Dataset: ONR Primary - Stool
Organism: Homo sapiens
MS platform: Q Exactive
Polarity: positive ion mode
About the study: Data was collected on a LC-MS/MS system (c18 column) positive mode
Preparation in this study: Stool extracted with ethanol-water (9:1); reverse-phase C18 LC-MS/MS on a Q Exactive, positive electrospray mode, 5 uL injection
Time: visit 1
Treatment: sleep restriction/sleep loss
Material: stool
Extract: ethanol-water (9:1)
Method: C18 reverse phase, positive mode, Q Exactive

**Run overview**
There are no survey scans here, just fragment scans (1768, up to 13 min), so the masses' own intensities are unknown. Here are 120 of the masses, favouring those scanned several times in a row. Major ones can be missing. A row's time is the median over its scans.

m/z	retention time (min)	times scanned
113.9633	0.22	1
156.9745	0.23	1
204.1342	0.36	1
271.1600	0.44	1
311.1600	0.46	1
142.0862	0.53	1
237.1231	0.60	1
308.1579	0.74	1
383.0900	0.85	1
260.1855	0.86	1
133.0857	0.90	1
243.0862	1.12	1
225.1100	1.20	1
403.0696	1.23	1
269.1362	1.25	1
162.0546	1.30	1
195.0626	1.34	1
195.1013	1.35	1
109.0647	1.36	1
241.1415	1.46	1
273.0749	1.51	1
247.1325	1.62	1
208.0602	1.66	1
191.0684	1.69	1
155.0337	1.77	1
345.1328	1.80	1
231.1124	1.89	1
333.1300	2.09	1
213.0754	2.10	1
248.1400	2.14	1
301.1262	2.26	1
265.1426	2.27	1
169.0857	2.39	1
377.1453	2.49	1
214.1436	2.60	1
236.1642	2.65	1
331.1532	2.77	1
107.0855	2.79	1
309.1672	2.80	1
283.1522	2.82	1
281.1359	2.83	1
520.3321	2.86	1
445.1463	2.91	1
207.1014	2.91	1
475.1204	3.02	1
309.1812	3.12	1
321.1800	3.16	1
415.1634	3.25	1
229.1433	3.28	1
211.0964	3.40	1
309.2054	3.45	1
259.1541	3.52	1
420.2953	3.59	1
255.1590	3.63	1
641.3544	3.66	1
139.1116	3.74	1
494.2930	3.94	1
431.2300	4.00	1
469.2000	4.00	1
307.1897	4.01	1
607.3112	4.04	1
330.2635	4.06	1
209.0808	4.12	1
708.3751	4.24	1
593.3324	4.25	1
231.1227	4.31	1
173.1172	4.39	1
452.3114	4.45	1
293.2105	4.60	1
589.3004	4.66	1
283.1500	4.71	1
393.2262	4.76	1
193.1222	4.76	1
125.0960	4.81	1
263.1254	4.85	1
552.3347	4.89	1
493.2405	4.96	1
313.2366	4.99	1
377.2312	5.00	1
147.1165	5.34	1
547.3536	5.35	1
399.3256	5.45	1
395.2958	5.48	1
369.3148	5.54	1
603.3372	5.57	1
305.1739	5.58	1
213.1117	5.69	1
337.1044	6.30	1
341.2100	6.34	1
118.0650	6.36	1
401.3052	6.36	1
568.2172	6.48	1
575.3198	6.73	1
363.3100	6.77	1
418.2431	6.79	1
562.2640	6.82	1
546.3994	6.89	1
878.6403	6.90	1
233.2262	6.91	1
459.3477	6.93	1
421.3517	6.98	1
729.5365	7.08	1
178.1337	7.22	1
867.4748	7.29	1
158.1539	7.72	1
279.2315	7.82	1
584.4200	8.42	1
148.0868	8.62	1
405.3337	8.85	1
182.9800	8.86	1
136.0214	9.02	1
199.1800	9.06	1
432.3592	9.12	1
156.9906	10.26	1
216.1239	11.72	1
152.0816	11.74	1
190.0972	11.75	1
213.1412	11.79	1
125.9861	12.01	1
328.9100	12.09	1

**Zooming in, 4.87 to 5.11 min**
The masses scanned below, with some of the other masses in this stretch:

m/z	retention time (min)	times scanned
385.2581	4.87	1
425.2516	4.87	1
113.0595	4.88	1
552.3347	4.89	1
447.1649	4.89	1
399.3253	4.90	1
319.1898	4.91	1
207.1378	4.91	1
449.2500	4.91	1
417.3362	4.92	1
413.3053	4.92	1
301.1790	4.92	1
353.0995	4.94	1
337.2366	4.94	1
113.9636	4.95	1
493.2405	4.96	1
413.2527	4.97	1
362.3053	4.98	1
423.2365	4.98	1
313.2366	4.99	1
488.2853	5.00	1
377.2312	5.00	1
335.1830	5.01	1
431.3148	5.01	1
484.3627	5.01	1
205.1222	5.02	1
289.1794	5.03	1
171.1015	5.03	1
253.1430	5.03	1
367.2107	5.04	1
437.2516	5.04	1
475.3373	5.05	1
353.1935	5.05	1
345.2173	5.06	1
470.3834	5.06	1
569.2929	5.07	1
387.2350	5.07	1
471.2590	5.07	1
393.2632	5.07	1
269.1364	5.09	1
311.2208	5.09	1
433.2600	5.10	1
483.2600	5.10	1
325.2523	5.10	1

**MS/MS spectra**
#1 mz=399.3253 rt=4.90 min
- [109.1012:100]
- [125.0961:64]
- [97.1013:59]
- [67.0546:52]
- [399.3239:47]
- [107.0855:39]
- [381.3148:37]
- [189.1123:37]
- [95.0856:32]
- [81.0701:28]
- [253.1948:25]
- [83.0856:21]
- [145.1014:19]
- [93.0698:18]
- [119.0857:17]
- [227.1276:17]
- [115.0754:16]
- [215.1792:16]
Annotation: Composition C27H43O2+; not identified further. (p = 1.00). Likely class: Steroids and steroid derivatives.
Assigned peaks: 67.0546 C5H7+; 81.0701 C6H9+; 83.0856 C6H11+; 93.0698 C7H9+; 95.0856 C7H11+; 97.1013 C7H13+; 107.0855 C8H11+; 109.1012 C8H13+; 115.0754 C6H11O2+; 119.0857 C9H11+; 125.0961 C8H13O+; 145.1014 C11H13+; 215.1792 C16H23+; 253.1948 C19H25+; 381.3148 C27H41O+; 399.3239 C27H43O2+ precursor

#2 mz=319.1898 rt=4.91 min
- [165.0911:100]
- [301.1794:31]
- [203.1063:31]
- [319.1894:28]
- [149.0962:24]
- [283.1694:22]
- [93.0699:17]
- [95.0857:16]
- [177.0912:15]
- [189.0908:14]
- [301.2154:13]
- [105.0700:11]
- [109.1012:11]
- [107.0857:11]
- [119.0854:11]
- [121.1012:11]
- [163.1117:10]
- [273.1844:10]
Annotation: Composition C19H27O4+; not identified further. (p = 1.00).
Assigned peaks: 93.0699 C7H9+; 95.0857 C7H11+; 105.0700 C8H9+; 107.0857 C8H11+; 109.1012 C8H13+; 119.0854 C9H11+; 121.1012 C9H13+; 149.0962 C10H13O+; 163.1117 C11H15O+; 165.0911 C10H13O2+; 177.0912 C11H13O2+; 189.0908 C12H13O2+; 203.1063 C13H15O2+; 273.1844 C18H25O2+; 283.1694 C19H23O2+; 301.1794 C19H25O3+; 319.1894 C19H27O4+ precursor

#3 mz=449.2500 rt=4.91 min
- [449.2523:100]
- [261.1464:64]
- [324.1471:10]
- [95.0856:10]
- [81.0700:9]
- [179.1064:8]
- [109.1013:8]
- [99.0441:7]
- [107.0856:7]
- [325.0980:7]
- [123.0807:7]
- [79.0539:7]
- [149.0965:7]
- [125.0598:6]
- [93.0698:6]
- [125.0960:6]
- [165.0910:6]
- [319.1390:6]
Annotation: Low-mass fragments fit 149.0965 C10H13O+, 125.0960 C8H13O+, 125.0598 C7H9O2+, 123.0807 C8H11O+, 109.1013 C8H13+, 107.0856 C8H11+, 99.0441 C5H7O2+, 95.0856 C7H11+, 93.0698 C7H9+, 81.0700 C6H9+, 79.0539 C6H7+. Tentative formulas, best first: C23H38NaO7+, score 0.17.

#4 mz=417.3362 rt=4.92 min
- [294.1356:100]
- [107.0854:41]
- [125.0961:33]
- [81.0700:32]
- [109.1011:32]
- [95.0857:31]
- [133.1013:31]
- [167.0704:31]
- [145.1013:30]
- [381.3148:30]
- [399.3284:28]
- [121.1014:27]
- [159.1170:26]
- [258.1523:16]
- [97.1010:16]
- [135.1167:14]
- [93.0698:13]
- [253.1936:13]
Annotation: Composition C27H45O3+; not identified further. (p = 1.00). Likely class: Steroids and steroid derivatives.
Assigned peaks: 81.0700 C6H9+; 93.0698 C7H9+; 95.0857 C7H11+; 97.1010 C7H13+; 107.0854 C8H11+; 109.1011 C8H13+; 121.1014 C9H13+; 125.0961 C8H13O+; 133.1013 C10H13+; 135.1167 C10H15+; 145.1013 C11H13+; 159.1170 C12H15+; 167.0704 C9H11O3+; 381.3148 C27H41O+

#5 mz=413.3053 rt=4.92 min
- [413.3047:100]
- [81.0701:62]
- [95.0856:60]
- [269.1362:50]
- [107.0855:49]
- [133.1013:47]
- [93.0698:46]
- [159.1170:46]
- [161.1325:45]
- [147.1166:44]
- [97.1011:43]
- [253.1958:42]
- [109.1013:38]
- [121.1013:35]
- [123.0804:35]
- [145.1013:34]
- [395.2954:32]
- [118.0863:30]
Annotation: Composition C27H41O3+; not identified further. (p = 1.00). Likely class: Steroids and steroid derivatives.
Assigned peaks: 81.0701 C6H9+; 93.0698 C7H9+; 95.0856 C7H11+; 97.1011 C7H13+; 107.0855 C8H11+; 109.1013 C8H13+; 121.1013 C9H13+; 123.0804 C8H11O+; 133.1013 C10H13+; 145.1013 C11H13+; 147.1166 C11H15+; 159.1170 C12H15+; 161.1325 C12H17+; 253.1958 C19H25+; 395.2954 C27H39O2+; 413.3047 C27H41O3+ precursor

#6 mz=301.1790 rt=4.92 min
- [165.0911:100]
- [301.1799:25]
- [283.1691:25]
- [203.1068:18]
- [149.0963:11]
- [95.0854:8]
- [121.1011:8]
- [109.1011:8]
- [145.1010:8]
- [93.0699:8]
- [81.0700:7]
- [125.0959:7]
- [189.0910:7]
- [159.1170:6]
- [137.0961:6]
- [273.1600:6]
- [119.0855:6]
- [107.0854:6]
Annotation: Composition C19H25O3+; not identified further. (p = 0.96).
Assigned peaks: 81.0700 C6H9+; 93.0699 C7H9+; 95.0854 C7H11+; 107.0854 C8H11+; 109.1011 C8H13+; 119.0855 C9H11+; 121.1011 C9H13+; 125.0959 C8H13O+; 137.0961 C9H13O+; 145.1010 C11H13+; 149.0963 C10H13O+; 159.1170 C12H15+; 165.0911 C10H13O2+; 189.0910 C12H13O2+; 203.1068 C13H15O2+; 283.1691 C19H23O2+; 301.1799 C19H25O3+ precursor

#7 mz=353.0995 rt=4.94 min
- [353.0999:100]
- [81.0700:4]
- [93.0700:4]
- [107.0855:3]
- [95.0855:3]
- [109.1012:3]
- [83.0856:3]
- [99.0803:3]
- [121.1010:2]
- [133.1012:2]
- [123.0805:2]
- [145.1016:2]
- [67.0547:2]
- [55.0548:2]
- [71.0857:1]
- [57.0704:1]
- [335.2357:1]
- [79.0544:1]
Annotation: Best ion formula, uncertain: C18H18NaO6+. A better scan would help confirm this. (p = 0.72).
Assigned peaks: 55.0548 C4H7+; 57.0704 C4H9+; 67.0547 C5H7+; 71.0857 C5H11+; 79.0544 C6H7+; 81.0700 C6H9+; 83.0856 C6H11+; 93.0700 C7H9+; 95.0855 C7H11+; 99.0803 C6H11O+; 107.0855 C8H11+; 109.1012 C8H13+; 121.1010 C9H13+; 123.0805 C8H11O+; 133.1012 C10H13+; 145.1016 C11H13+; 353.0999 C18H18NaO6+ precursor

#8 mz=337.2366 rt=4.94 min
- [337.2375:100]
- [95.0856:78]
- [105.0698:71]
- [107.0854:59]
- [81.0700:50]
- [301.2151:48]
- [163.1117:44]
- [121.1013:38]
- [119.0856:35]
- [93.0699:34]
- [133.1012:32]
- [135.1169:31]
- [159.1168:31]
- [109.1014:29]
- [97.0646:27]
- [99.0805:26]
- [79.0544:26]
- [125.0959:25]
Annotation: Composition C20H33O4+; not identified further. (p = 1.00).
Assigned peaks: 79.0544 C6H7+; 81.0700 C6H9+; 93.0699 C7H9+; 95.0856 C7H11+; 97.0646 C6H9O+; 99.0805 C6H11O+; 105.0698 C8H9+; 107.0854 C8H11+; 109.1014 C8H13+; 119.0856 C9H11+; 121.1013 C9H13+; 125.0959 C8H13O+; 133.1012 C10H13+; 135.1169 C10H15+; 159.1168 C12H15+; 163.1117 C11H15O+; 301.2151 C20H29O2+; 337.2375 C20H33O4+ precursor

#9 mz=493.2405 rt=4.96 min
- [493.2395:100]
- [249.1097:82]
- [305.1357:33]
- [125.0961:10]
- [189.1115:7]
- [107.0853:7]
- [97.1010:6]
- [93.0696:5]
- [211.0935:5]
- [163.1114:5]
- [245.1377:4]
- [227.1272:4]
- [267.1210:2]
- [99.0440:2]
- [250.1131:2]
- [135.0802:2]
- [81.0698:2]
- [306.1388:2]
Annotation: Ion C24H38NaO9+, likely [M+Na]+ of C24H38O9; structure open. (p = 0.85).
Assigned peaks: 93.0696 C7H9+; 97.1010 C7H13+; 107.0853 C8H11+; 125.0961 C8H13O+; 163.1114 C11H15O+; 189.1115 C9H17O4+; 211.0935 C9H16NaO4+; 227.1272 C12H19O4+; 245.1377 C12H21O5+; 249.1097 C12H18NaO4+; 305.1357 C15H22NaO5+; 493.2395 C24H38NaO9+ precursor

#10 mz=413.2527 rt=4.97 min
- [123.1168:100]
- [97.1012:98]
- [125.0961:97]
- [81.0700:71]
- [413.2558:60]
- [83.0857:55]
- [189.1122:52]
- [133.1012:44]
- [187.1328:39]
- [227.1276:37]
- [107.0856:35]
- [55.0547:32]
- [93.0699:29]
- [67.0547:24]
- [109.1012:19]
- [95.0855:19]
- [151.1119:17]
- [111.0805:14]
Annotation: Best ion formula, uncertain: C22H37O7+. (p = 0.56).
Assigned peaks: 55.0547 C4H7+; 67.0547 C5H7+; 81.0700 C6H9+; 83.0857 C6H11+; 93.0699 C7H9+; 95.0855 C7H11+; 97.1012 C7H13+; 107.0856 C8H11+; 109.1012 C8H13+; 111.0805 C7H11O+; 123.1168 C9H15+; 125.0961 C8H13O+; 133.1012 C10H13+; 151.1119 C10H15O+; 187.1328 C10H19O3+; 189.1122 C9H17O4+; 227.1276 C12H19O4+; 413.2558 C22H37O7+ precursor

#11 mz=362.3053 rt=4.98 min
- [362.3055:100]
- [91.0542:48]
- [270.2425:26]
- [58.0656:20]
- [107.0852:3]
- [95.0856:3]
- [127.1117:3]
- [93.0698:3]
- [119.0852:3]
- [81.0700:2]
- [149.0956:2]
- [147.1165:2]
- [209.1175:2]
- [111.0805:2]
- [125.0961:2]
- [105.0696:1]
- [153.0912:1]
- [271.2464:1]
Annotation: Composition C23H40NO2+; not identified further. (p = 1.00). Likely class: Benzene and substituted derivatives.
Assigned peaks: 58.0656 C3H8N+; 91.0542 C7H7+; 93.0698 C7H9+; 95.0856 C7H11+; 107.0852 C8H11+; 119.0852 C9H11+; 127.1117 C8H15O+; 270.2425 C16H32NO2+; 362.3055 C23H40NO2+ precursor

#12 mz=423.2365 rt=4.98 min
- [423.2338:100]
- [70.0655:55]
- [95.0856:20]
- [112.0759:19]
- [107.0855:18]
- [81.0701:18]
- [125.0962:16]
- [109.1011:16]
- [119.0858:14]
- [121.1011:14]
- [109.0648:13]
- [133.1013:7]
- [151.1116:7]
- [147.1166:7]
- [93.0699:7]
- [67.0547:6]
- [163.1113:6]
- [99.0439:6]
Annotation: Low-mass fragments fit 151.1116 C10H15O+, 147.1166 C11H15+, 133.1013 C10H13+, 125.0962 C8H13O+, 121.1011 C9H13+, 119.0858 C9H11+, 112.0759 C6H10NO+, 109.1011 C8H13+, 109.0648 C7H9O+, 107.0855 C8H11+, 99.0439 C5H7O2+, 95.0856 C7H11+, 93.0699 C7H9+, 81.0701 C6H9+, 70.0655 C4H8N+, 67.0547 C5H7+.

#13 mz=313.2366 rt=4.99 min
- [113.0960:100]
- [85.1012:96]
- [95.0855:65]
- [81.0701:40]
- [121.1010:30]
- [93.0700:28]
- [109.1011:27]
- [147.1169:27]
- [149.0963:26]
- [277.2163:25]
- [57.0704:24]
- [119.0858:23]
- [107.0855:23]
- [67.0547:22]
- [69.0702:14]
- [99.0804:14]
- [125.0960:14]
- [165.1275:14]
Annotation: Composition C18H33O4+; not identified further. (p = 0.99).
Chance of each structure for C18H32O4 [M+H]+: 10,12-dioxooctadecanoic acid, CCCCCCC(=O)CC(=O)CCCCCCCCC(=O)O 0.13; something else 0.87
Assigned peaks: 57.0704 C4H9+; 67.0547 C5H7+; 69.0702 C5H9+; 81.0701 C6H9+; 85.1012 C6H13+; 93.0700 C7H9+; 95.0855 C7H11+; 99.0804 C6H11O+; 107.0855 C8H11+; 109.1011 C8H13+; 113.0960 C7H13O+; 119.0858 C9H11+; 121.1010 C9H13+; 125.0960 C8H13O+; 147.1169 C11H15+; 149.0963 C10H13O+; 165.1275 C11H17O+; 277.2163 C18H29O2+

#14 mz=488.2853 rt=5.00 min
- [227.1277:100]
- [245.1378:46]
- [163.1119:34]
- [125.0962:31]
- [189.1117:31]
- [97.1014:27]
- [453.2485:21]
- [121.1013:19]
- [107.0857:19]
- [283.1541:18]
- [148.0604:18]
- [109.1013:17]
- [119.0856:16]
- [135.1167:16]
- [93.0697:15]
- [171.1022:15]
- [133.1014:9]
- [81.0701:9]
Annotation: Appears at about the same time as scan 9, and together they fit one molecule, C24H38O9, as [M+Na]+ there and [M+NH4]+ here. So this ion is probably C24H42NO9+.
Assigned peaks: 81.0701 C6H9+; 93.0697 C7H9+; 97.1014 C7H13+; 107.0857 C8H11+; 109.1013 C8H13+; 119.0856 C9H11+; 121.1013 C9H13+; 125.0962 C8H13O+; 133.1014 C10H13+; 135.1167 C10H15+; 163.1119 C11H15O+; 171.1022 C9H15O3+; 189.1117 C9H17O4+; 227.1277 C12H19O4+; 245.1378 C12H21O5+; 283.1541 C15H23O5+; 453.2485 C24H37O8+

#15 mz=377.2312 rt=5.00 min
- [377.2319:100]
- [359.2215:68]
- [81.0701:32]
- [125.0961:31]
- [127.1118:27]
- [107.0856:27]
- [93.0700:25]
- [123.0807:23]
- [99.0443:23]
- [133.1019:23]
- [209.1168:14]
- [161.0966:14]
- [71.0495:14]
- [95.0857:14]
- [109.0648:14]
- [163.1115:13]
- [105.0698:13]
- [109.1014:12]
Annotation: Composition C22H33O5+; not identified further. (p = 0.98).
Assigned peaks: 71.0495 C4H7O+; 81.0701 C6H9+; 93.0700 C7H9+; 95.0857 C7H11+; 99.0443 C5H7O2+; 105.0698 C8H9+; 107.0856 C8H11+; 109.0648 C7H9O+; 109.1014 C8H13+; 123.0807 C8H11O+; 125.0961 C8H13O+; 127.1118 C8H15O+; 133.1019 C10H13+; 161.0966 C11H13O+; 163.1115 C11H15O+; 209.1168 C12H17O3+; 359.2215 C22H31O4+; 377.2319 C22H33O5+ precursor

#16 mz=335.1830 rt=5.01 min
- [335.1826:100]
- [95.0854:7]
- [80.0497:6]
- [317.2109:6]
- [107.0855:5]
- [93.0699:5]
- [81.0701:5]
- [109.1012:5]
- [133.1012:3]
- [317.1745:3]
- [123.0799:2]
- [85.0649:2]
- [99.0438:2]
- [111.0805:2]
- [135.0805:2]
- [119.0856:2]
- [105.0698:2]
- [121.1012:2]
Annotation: Best ion formula, uncertain: C17H28NaO5+. This ion alone may not settle the call. (p = 0.87).
Assigned peaks: 81.0701 C6H9+; 85.0649 C5H9O+; 93.0699 C7H9+; 95.0854 C7H11+; 99.0438 C5H7O2+; 105.0698 C8H9+; 107.0855 C8H11+; 109.1012 C8H13+; 111.0805 C7H11O+; 119.0856 C9H11+; 121.1012 C9H13+; 123.0799 C8H11O+; 133.1012 C10H13+; 135.0805 C9H11O+; 335.1826 C17H28NaO5+ precursor

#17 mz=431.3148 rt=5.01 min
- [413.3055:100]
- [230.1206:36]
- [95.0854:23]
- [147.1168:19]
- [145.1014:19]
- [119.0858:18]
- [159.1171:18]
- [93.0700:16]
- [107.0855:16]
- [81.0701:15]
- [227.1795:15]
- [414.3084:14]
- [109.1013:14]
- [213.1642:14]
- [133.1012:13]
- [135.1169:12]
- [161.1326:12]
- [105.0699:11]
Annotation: Composition C27H43O4+; not identified further. (p = 1.00). Likely class: Steroids and steroid derivatives.
Assigned peaks: 81.0701 C6H9+; 93.0700 C7H9+; 95.0854 C7H11+; 105.0699 C8H9+; 107.0855 C8H11+; 109.1013 C8H13+; 119.0858 C9H11+; 133.1012 C10H13+; 135.1169 C10H15+; 145.1014 C11H13+; 147.1168 C11H15+; 159.1171 C12H15+; 161.1326 C12H17+; 213.1642 C16H21+; 227.1795 C17H23+; 413.3055 C27H41O3+

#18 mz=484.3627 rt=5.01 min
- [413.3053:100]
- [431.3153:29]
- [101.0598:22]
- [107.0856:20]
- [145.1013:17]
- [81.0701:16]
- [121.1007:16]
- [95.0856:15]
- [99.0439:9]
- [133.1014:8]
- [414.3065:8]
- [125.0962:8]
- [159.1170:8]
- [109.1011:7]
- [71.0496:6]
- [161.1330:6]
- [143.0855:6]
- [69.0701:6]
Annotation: Ion C27H50NO6+, likely [M+NH4]+ of C27H46O6; structure open. (p = 0.92). Likely class: Steroids and steroid derivatives.
Chance of each structure for C27H46O6 [M+NH4]+: CC(CCC(O)C(C)C(=O)O)C1CCC2C3C(O)CC4CC(O)CCC4(C)C3CC(O)C12C 0.09; CC(CC(O)CC(C)C1CCC2C3C(O)CC4CC(O)CCC4(C)C3CC(O)C12C)C(=O)O 0.05; COCCOC(=O)CCC(C)C1CCC2C3C(O)CC4CC(O)CCC4(C)C3CC(O)C12C 0.04; CC(CCC(=O)O)C1CCC2C3C(O)CC4CC(O)CC(O)(C(C)C)C4(C)C3CC(O)C12C 0.04; something else 0.78
Assigned peaks: 69.0701 C5H9+; 71.0496 C4H7O+; 81.0701 C6H9+; 95.0856 C7H11+; 99.0439 C5H7O2+; 101.0598 C5H9O2+; 107.0856 C8H11+; 109.1011 C8H13+; 121.1007 C9H13+; 125.0962 C8H13O+; 133.1014 C10H13+; 143.0855 C11H11+; 145.1013 C11H13+; 159.1170 C12H15+; 161.1330 C12H17+; 413.3053 C27H41O3+; 431.3153 C27H43O4+

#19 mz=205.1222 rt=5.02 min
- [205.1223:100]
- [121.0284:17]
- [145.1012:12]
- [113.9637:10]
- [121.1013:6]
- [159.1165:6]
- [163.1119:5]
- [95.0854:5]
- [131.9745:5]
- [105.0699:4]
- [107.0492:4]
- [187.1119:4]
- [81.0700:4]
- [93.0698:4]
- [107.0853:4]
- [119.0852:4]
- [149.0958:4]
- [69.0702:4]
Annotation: Composition C13H17O2+; not identified further. (p = 0.99).
Assigned peaks: 69.0702 C5H9+; 81.0700 C6H9+; 93.0698 C7H9+; 95.0854 C7H11+; 105.0699 C8H9+; 107.0492 C7H7O+; 107.0853 C8H11+; 119.0852 C9H11+; 121.0284 C7H5O2+; 121.1013 C9H13+; 145.1012 C11H13+; 149.0958 C10H13O+; 159.1165 C12H15+; 163.1119 C11H15O+; 187.1119 C13H15O+; 205.1223 C13H17O2+ precursor

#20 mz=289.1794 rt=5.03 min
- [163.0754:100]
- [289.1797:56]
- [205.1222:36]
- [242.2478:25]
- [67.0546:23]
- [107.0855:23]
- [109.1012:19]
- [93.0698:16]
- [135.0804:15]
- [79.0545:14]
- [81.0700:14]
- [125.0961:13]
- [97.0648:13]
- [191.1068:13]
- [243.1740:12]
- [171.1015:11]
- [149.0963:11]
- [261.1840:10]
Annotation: Composition C18H25O3+; not identified further. (p = 1.00).
Assigned peaks: 67.0546 C5H7+; 79.0545 C6H7+; 81.0700 C6H9+; 93.0698 C7H9+; 97.0648 C6H9O+; 107.0855 C8H11+; 109.1012 C8H13+; 125.0961 C8H13O+; 135.0804 C9H11O+; 149.0963 C10H13O+; 163.0754 C10H11O2+; 171.1015 C9H15O3+; 191.1068 C12H15O2+; 205.1222 C13H17O2+; 243.1740 C17H23O+; 261.1840 C17H25O2+; 289.1797 C18H25O3+ precursor

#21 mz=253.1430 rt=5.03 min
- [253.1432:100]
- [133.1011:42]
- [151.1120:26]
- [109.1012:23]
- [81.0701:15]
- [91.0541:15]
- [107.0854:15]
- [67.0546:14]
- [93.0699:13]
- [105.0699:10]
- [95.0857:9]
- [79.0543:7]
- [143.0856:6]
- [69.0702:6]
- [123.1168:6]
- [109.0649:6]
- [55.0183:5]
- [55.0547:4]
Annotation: Composition C14H21O4+; not identified further. (p = 0.99).
Assigned peaks: 55.0183 C3H3O+; 55.0547 C4H7+; 67.0546 C5H7+; 69.0702 C5H9+; 79.0543 C6H7+; 81.0701 C6H9+; 91.0541 C7H7+; 93.0699 C7H9+; 95.0857 C7H11+; 105.0699 C8H9+; 107.0854 C8H11+; 109.0649 C7H9O+; 109.1012 C8H13+; 123.1168 C9H15+; 133.1011 C10H13+; 143.0856 C11H11+; 151.1120 C10H15O+; 253.1432 C14H21O4+ precursor

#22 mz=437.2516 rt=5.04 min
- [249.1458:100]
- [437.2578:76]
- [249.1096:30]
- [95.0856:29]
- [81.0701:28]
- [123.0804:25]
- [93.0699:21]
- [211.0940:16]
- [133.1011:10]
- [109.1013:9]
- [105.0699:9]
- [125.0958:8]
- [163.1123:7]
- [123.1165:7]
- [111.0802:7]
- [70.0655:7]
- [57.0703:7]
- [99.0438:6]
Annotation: Low-mass fragments fit 163.1123 C11H15O+, 133.1011 C10H13+, 125.0958 C8H13O+, 123.1165 C9H15+, 123.0804 C8H11O+, 111.0802 C7H11O+, 109.1013 C8H13+, 105.0699 C8H9+, 99.0438 C5H7O2+, 95.0856 C7H11+, 93.0699 C7H9+, 81.0701 C6H9+, 70.0655 C4H8N+, 57.0703 C4H9+.

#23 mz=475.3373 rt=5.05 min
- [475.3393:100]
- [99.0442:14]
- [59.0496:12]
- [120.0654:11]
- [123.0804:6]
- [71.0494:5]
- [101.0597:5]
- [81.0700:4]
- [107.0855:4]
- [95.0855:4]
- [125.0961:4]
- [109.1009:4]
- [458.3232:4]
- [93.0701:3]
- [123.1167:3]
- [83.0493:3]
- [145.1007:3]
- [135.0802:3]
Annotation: Ion C27H48NaO5+, likely [M+Na]+ of C27H48O5; structure open. This ion alone may not settle the call. (p = 0.82).
Assigned peaks: 59.0496 C3H7O+; 71.0494 C4H7O+; 81.0700 C6H9+; 83.0493 C5H7O+; 93.0701 C7H9+; 95.0855 C7H11+; 99.0442 C5H7O2+; 101.0597 C5H9O2+; 107.0855 C8H11+; 109.1009 C8H13+; 123.0804 C8H11O+; 123.1167 C9H15+; 125.0961 C8H13O+; 135.0802 C9H11O+; 145.1007 C11H13+; 475.3393 C27H48NaO5+ precursor

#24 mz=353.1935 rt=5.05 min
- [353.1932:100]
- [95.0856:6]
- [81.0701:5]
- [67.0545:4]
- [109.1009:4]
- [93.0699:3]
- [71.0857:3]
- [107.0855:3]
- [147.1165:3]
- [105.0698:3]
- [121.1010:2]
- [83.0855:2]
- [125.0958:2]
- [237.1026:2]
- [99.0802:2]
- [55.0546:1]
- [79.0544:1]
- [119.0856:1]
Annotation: Best ion formula, uncertain: C17H30NaO6+. This ion alone may not settle the call. (p = 0.81).
Assigned peaks: 55.0546 C4H7+; 67.0545 C5H7+; 71.0857 C5H11+; 79.0544 C6H7+; 81.0701 C6H9+; 83.0855 C6H11+; 93.0699 C7H9+; 95.0856 C7H11+; 99.0802 C6H11O+; 105.0698 C8H9+; 107.0855 C8H11+; 109.1009 C8H13+; 119.0856 C9H11+; 121.1010 C9H13+; 125.0958 C8H13O+; 147.1165 C11H15+; 353.1932 C17H30NaO6+ precursor

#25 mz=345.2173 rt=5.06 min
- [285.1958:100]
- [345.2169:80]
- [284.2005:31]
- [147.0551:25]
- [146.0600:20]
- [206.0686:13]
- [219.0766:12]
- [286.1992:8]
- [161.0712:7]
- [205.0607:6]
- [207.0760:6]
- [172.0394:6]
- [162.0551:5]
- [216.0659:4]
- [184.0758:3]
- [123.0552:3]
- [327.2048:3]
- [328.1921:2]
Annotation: Ion C20H29N2O3+, likely [M+H]+ of C20H28N2O3; structure open. (p = 0.86).
Assigned peaks: 146.0600 C9H8NO+; 147.0551 C8H7N2O+; 161.0712 C9H9N2O+; 162.0551 C9H8NO2+; 172.0394 C10H6NO2+; 205.0607 C10H9N2O3+; 206.0686 C10H10N2O3+•; 207.0760 C10H11N2O3+; 216.0659 C12H10NO3+; 219.0766 C11H11N2O3+; 284.2005 C19H26NO+; 285.1958 C18H25N2O+; 345.2169 C20H29N2O3+ precursor

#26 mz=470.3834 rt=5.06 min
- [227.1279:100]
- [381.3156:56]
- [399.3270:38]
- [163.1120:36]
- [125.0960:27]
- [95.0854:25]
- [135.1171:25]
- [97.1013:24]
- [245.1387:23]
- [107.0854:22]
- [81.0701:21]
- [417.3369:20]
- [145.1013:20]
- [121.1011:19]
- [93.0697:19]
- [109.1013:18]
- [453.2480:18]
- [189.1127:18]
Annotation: Elutes with scan 23, and together they fit one molecule, C27H48O5, as [M+Na]+ there and [M+NH4]+ here. That would make the ion C27H52NO5+.
Assigned peaks: 81.0701 C6H9+; 93.0697 C7H9+; 95.0854 C7H11+; 97.1013 C7H13+; 107.0854 C8H11+; 109.1013 C8H13+; 121.1011 C9H13+; 125.0960 C8H13O+; 135.1171 C10H15+; 145.1013 C11H13+; 163.1120 C11H15O+; 189.1127 C9H17O4+; 227.1279 C12H19O4+; 245.1387 C12H21O5+; 381.3156 C27H41O+; 399.3270 C27H43O2+; 417.3369 C27H45O3+

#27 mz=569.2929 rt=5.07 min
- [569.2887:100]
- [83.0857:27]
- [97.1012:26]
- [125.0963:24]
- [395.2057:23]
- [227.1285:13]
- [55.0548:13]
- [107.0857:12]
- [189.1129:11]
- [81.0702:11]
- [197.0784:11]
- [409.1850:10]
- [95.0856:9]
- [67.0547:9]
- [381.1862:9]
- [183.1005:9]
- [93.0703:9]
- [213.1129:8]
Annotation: Low-mass fragments fit 125.0963 C8H13O+, 107.0857 C8H11+, 97.1012 C7H13+, 95.0856 C7H11+, 93.0703 C7H9+, 83.0857 C6H11+, 81.0702 C6H9+, 67.0547 C5H7+, 55.0548 C4H7+.

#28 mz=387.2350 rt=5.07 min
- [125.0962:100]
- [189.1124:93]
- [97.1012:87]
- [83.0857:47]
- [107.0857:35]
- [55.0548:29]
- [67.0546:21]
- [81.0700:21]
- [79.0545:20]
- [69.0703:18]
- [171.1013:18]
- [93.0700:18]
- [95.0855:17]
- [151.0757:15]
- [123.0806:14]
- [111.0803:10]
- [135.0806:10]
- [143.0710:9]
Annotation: Composition C20H35O7+; not identified further. (p = 1.00).
Assigned peaks: 55.0548 C4H7+; 67.0546 C5H7+; 69.0703 C5H9+; 79.0545 C6H7+; 81.0700 C6H9+; 83.0857 C6H11+; 93.0700 C7H9+; 95.0855 C7H11+; 97.1012 C7H13+; 107.0857 C8H11+; 111.0803 C7H11O+; 123.0806 C8H11O+; 125.0962 C8H13O+; 135.0806 C9H11O+; 143.0710 C7H11O3+; 151.0757 C9H11O2+; 171.1013 C9H15O3+; 189.1124 C9H17O4+

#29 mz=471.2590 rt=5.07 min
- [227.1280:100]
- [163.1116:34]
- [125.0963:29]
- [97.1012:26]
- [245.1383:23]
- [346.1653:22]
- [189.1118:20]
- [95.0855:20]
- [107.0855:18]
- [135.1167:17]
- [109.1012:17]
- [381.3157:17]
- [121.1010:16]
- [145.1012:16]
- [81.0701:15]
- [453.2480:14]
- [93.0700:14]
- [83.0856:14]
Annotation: Ion C24H39O9+, likely [M+H]+ of C24H38O9; structure open. (p = 0.81).
Assigned peaks: 81.0701 C6H9+; 83.0856 C6H11+; 93.0700 C7H9+; 95.0855 C7H11+; 97.1012 C7H13+; 107.0855 C8H11+; 109.1012 C8H13+; 121.1010 C9H13+; 125.0963 C8H13O+; 135.1167 C10H15+; 145.1012 C11H13+; 163.1116 C11H15O+; 189.1118 C9H17O4+; 227.1280 C12H19O4+; 245.1383 C12H21O5+; 453.2480 C24H37O8+

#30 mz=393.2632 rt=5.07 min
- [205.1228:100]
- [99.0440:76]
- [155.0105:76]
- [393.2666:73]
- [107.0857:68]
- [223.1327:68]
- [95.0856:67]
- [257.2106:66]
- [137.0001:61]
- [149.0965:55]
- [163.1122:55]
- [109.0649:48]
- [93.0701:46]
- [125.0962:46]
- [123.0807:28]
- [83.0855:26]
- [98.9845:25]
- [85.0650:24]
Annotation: Composition C23H37O5+; not identified further. (p = 0.98).
Assigned peaks: 83.0855 C6H11+; 85.0650 C5H9O+; 93.0701 C7H9+; 95.0856 C7H11+; 99.0440 C5H7O2+; 107.0857 C8H11+; 109.0649 C7H9O+; 123.0807 C8H11O+; 125.0962 C8H13O+; 149.0965 C10H13O+; 163.1122 C11H15O+; 205.1228 C13H17O2+; 223.1327 C13H19O3+; 257.2106 C15H29O3+; 393.2666 C23H37O5+ precursor

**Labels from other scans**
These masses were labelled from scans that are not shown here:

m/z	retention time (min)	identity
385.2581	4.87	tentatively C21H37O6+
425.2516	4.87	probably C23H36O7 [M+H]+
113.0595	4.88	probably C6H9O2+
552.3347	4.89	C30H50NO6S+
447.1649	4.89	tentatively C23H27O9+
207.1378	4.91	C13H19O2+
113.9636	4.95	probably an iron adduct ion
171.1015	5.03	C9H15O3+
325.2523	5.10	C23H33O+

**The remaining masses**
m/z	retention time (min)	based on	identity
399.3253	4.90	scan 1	C27H43O2+
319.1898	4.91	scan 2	C19H27O4+
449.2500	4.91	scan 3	unlabelled
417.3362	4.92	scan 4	C27H45O3+
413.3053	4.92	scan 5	C27H41O3+
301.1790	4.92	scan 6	C19H25O3+
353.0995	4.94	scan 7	tentatively C18H18NaO6+
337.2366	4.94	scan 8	C20H33O4+
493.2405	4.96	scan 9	probably C24H38O9 [M+Na]+
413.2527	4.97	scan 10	tentatively C22H37O7+
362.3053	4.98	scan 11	C23H40NO2+
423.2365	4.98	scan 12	unlabelled
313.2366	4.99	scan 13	C18H33O4+
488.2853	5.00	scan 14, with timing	probably [M+NH4]+ of the molecule that gives 471.2590 (C24H38O9)
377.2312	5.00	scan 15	C22H33O5+
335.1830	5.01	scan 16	tentatively C17H28NaO5+
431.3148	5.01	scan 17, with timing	probably [M+H-2H2O]+ of the molecule that gives 484.3627 (C27H46O6)
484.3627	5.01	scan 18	probably C27H46O6 [M+NH4]+
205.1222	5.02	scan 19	C13H17O2+
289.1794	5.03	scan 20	C18H25O3+
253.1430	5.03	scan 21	C14H21O4+
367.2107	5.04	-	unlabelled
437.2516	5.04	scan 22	unlabelled
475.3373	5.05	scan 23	probably C27H48O5 [M+Na]+
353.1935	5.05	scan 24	tentatively C17H30NaO6+
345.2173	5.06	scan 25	probably C20H28N2O3 [M+H]+
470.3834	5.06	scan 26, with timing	probably [M+NH4]+ of the molecule that gives 475.3373 (C27H48O5)
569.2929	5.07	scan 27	unlabelled
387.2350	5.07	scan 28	C20H35O7+
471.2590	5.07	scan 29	probably C24H38O9 [M+H]+
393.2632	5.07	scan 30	C23H37O5+
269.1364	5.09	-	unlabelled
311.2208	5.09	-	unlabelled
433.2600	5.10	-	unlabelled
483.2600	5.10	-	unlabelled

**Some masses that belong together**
- At 5.01 min, 2 masses probably come from one molecule, C27H46O6: 484.3627 [M+NH4]+ and 431.3148 [M+H-2H2O]+.
- At 5.05 min, 2 masses probably come from one molecule, C27H48O5: 475.3373 [M+Na]+ and 470.3834 [M+NH4]+.
- At 5.07 min, 2 masses probably come from one molecule, C24H38O9: 471.2590 [M+H]+ and 488.2853 [M+NH4]+.